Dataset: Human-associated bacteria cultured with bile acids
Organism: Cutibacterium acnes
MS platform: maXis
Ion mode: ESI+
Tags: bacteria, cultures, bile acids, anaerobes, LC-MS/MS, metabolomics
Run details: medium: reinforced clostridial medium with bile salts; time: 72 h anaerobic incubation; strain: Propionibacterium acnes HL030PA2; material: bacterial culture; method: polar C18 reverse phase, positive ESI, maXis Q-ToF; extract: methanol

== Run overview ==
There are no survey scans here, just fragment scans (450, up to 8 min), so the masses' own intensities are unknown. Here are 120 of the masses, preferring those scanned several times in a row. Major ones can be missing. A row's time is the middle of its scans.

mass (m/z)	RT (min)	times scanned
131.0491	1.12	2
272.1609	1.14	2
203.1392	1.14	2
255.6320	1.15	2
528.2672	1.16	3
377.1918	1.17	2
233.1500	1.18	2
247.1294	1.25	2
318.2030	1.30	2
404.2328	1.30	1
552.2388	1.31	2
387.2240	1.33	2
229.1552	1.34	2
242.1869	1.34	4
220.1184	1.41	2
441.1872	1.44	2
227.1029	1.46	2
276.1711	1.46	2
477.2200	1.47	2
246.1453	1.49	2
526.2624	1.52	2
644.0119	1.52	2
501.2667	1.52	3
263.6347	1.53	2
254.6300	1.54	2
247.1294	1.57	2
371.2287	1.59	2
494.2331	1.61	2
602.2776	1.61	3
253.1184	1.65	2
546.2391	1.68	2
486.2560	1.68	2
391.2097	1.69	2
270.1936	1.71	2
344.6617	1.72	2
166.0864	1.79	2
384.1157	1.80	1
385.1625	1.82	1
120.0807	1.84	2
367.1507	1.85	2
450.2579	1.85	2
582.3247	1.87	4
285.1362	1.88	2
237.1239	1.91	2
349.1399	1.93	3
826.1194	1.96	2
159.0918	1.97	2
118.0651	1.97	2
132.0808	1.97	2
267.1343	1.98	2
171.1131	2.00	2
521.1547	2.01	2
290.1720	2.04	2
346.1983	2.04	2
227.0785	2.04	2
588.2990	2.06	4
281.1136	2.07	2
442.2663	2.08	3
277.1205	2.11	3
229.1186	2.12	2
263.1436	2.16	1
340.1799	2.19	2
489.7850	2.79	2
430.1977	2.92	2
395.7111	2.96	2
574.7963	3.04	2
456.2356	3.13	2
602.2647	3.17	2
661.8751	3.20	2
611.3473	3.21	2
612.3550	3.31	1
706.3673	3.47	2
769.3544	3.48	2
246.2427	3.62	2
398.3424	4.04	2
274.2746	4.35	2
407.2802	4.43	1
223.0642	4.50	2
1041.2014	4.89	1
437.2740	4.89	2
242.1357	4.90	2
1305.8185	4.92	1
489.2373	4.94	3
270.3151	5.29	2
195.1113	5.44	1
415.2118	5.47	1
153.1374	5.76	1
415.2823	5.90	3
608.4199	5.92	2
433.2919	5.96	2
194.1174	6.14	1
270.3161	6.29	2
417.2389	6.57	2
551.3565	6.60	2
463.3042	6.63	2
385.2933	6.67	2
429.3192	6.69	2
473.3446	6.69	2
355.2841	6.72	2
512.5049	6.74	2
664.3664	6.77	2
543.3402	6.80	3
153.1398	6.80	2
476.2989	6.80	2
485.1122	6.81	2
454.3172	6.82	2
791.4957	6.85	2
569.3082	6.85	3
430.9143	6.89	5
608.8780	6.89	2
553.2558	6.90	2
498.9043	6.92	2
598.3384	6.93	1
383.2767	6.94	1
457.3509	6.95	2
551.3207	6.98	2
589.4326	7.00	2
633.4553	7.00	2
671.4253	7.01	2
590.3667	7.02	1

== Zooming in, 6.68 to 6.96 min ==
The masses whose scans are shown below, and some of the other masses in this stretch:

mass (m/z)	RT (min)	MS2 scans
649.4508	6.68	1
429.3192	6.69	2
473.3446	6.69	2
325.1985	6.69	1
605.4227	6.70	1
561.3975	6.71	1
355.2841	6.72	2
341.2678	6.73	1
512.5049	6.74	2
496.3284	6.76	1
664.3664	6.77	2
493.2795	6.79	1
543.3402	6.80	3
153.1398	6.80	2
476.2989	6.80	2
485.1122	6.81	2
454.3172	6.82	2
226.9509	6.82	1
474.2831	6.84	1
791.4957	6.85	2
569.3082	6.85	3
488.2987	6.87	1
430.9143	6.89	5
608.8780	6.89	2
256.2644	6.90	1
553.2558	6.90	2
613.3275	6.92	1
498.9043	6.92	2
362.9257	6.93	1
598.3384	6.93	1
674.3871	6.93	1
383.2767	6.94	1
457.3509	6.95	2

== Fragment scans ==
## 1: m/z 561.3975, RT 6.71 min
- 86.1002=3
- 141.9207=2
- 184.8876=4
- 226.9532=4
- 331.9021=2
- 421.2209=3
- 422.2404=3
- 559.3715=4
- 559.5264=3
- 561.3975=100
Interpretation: Best ion formula, uncertain: C28H58NaO9+. A better scan would help confirm this.

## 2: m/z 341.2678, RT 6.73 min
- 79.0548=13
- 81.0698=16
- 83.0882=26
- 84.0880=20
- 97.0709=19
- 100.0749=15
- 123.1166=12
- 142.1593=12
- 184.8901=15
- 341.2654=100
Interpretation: By mass alone: 142.1593 C9H20N+, 123.1166 C9H15+, 81.0698 C6H9+, 79.0548 C6H7+.

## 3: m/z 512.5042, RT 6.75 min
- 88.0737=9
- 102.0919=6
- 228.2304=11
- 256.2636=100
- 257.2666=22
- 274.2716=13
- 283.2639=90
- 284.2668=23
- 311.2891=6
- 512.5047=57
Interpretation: Ion formula C32H66NO3+; adduct and structure open. A better scan would help confirm this. Estimated probability 0.96.
Peak assignments:
  102.0919 C5H12NO+
  256.2636 C16H34NO+
  283.2639 C18H35O2+
  512.5047 precursor

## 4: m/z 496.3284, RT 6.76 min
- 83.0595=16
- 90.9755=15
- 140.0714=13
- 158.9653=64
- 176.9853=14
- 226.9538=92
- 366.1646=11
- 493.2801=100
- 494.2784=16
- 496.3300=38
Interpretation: By mass alone: 140.0714 C7H10NO2+, 83.0595 C4H7N2+.

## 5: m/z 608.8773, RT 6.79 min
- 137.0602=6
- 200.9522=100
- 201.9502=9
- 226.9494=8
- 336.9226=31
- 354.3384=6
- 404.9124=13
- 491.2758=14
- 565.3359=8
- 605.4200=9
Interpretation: Probably not a sample metabolite as such: salt cluster ion, C7H9N2O18Na7K+. A better scan would help confirm this. Estimated probability 0.77.

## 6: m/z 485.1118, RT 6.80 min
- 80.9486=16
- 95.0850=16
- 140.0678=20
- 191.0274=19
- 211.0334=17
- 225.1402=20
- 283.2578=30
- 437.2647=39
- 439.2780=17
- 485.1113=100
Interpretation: Ion formula C23H21F3N2NaO3S+; adduct and structure open. This ion alone may not settle the call.

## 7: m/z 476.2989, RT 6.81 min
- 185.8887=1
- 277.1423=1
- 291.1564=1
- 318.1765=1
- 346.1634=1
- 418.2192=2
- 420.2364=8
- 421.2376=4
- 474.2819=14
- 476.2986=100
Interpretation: Best ion formula, uncertain: C25H43NNaO6+. A better scan would help confirm this.

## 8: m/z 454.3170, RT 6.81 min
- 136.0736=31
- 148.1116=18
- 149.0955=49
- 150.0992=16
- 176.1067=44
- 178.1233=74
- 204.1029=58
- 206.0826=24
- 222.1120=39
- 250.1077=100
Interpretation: By mass alone: 148.1116 C10H14N+.

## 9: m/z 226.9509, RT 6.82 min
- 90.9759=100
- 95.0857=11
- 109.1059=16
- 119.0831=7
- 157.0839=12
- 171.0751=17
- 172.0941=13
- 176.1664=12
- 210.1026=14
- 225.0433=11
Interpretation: Reads as salt cluster ion. A better scan would help confirm this. Estimated probability 0.95.

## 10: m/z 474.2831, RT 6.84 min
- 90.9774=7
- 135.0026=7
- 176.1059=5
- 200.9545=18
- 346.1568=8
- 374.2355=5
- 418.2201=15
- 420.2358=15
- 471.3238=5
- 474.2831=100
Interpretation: Neutral losses: C4H8 to 418.2201.

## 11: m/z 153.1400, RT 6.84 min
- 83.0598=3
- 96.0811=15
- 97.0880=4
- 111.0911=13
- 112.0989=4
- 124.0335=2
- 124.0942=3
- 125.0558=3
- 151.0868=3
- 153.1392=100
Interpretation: By mass alone: 111.0911 C6H11N2+, 96.0811 C6H10N+, 83.0598 C4H7N2+.

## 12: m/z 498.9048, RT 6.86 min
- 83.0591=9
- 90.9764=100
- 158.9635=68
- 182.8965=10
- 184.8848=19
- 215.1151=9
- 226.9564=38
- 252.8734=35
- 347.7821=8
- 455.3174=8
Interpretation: Reads as salt cluster ion. A better scan would help confirm this. Estimated probability 0.61.

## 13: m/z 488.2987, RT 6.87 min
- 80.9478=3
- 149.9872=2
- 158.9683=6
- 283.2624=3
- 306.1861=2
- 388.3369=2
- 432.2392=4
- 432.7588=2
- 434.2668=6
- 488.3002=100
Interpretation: Best ion formula, uncertain: C26H43NNaO6+. A better scan would help confirm this.

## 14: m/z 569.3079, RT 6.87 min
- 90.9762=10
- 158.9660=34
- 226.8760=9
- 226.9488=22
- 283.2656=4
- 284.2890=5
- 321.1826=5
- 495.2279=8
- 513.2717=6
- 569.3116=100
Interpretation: Best ion formula, uncertain: C31H46NaO8+. A better scan would help confirm this.

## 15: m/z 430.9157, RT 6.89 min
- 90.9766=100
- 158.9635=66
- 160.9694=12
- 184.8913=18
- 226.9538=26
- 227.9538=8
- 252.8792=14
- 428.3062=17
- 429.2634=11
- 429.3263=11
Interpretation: Reads as salt cluster ion. Estimated probability 0.80.

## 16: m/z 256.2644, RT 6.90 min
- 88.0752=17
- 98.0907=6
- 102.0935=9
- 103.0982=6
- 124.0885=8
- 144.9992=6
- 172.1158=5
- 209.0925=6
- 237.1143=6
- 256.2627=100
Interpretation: Ion formula C16H34NO+; adduct and structure open. A better scan would help confirm this.

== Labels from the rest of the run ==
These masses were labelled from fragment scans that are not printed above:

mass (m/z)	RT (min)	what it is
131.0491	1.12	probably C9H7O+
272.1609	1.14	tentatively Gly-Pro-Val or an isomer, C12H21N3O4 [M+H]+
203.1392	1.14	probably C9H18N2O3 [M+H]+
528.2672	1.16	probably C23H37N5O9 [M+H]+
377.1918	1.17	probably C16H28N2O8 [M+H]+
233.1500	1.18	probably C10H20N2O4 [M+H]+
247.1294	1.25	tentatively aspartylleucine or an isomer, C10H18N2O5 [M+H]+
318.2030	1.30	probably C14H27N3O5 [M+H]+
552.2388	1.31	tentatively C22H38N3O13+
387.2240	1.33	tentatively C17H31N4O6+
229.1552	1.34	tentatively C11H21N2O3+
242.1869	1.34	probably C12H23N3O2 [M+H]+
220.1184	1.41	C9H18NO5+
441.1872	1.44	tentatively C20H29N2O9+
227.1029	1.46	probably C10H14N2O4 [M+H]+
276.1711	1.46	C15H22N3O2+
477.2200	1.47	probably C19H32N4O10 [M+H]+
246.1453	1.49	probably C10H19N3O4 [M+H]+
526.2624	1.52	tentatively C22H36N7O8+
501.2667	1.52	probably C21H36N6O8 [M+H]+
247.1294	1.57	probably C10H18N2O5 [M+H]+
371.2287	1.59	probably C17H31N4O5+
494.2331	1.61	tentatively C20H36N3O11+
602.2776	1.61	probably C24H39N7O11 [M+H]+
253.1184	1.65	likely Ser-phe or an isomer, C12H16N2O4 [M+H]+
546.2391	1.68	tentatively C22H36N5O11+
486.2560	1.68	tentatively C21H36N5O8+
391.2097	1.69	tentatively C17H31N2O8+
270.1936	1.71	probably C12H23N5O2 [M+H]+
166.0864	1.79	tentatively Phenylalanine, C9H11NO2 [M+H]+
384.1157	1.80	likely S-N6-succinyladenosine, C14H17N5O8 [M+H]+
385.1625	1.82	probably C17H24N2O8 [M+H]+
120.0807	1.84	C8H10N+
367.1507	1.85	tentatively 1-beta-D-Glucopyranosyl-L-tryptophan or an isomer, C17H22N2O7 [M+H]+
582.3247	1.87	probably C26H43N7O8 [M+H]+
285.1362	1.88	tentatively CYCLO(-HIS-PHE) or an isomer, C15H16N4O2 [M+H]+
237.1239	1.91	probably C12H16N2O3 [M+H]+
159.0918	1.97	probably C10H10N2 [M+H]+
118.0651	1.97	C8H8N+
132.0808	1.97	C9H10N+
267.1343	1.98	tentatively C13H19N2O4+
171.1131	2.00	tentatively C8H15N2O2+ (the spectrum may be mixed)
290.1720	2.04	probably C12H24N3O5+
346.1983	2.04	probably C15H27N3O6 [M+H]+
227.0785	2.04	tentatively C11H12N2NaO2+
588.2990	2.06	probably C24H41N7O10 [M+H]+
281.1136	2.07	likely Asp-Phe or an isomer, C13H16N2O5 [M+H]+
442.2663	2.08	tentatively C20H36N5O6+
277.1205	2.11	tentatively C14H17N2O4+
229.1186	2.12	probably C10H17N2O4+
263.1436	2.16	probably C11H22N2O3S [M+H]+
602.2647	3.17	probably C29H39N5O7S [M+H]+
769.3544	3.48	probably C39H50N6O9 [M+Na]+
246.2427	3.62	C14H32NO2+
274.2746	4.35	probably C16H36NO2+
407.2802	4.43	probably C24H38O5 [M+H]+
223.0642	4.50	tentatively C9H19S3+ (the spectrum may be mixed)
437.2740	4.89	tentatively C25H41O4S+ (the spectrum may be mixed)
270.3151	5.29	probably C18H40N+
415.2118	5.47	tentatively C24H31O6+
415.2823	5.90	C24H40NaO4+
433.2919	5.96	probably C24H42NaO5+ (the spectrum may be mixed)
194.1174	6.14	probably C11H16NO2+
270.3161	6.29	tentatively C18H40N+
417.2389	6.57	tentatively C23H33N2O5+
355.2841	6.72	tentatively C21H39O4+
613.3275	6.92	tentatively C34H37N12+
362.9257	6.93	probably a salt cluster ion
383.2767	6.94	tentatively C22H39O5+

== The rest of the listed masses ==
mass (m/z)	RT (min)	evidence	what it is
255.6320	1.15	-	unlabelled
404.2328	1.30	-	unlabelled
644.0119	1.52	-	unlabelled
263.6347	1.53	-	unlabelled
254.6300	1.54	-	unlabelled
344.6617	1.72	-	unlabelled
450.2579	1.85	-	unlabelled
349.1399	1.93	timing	probably [M+H-H2O]+ of the molecule that gives 367.1507 (tentatively 1-beta-D-Glucopyranosyl-L-tryptophan or an isomer)
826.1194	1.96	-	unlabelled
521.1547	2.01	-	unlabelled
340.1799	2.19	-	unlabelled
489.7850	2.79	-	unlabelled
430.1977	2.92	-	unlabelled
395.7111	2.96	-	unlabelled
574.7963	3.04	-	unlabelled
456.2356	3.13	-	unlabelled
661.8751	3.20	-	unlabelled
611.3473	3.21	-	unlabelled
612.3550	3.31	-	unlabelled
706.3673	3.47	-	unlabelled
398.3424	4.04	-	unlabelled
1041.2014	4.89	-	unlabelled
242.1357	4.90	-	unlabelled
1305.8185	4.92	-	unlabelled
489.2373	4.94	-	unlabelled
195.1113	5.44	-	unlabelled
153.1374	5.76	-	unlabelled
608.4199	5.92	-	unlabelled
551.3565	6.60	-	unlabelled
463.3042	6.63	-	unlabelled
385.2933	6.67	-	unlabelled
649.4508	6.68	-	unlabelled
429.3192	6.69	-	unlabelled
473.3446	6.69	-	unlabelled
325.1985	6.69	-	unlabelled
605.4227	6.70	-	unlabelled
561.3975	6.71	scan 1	tentatively C28H58NaO9+
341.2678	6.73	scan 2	unlabelled
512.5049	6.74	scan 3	probably C32H66NO3+
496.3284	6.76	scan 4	unlabelled
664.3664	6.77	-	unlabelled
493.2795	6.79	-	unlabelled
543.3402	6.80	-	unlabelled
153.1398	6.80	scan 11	unlabelled
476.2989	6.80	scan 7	tentatively C25H43NNaO6+
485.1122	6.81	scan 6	probably C23H21F3N2NaO3S+
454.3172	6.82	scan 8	unlabelled
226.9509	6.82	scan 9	probably a salt cluster ion
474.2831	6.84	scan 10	unlabelled
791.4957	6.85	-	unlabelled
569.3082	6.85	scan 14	tentatively C31H46NaO8+
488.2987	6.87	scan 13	tentatively C26H43NNaO6+
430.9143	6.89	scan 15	probably a salt cluster ion
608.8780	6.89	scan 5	probably a salt cluster ion
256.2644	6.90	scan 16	probably C16H34NO+
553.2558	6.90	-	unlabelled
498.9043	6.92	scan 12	probably a salt cluster ion
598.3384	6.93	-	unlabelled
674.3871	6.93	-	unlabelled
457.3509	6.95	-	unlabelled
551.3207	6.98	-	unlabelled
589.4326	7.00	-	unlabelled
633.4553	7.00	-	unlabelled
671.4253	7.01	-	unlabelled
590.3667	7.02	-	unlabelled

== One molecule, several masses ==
- At 1.85 min, 2 masses probably come from one molecule, tentatively 1-beta-D-Glucopyranosyl-L-tryptophan or an isomer (C17H22N2O7): 367.1507 [M+H]+ and 349.1399 [M+H-H2O]+.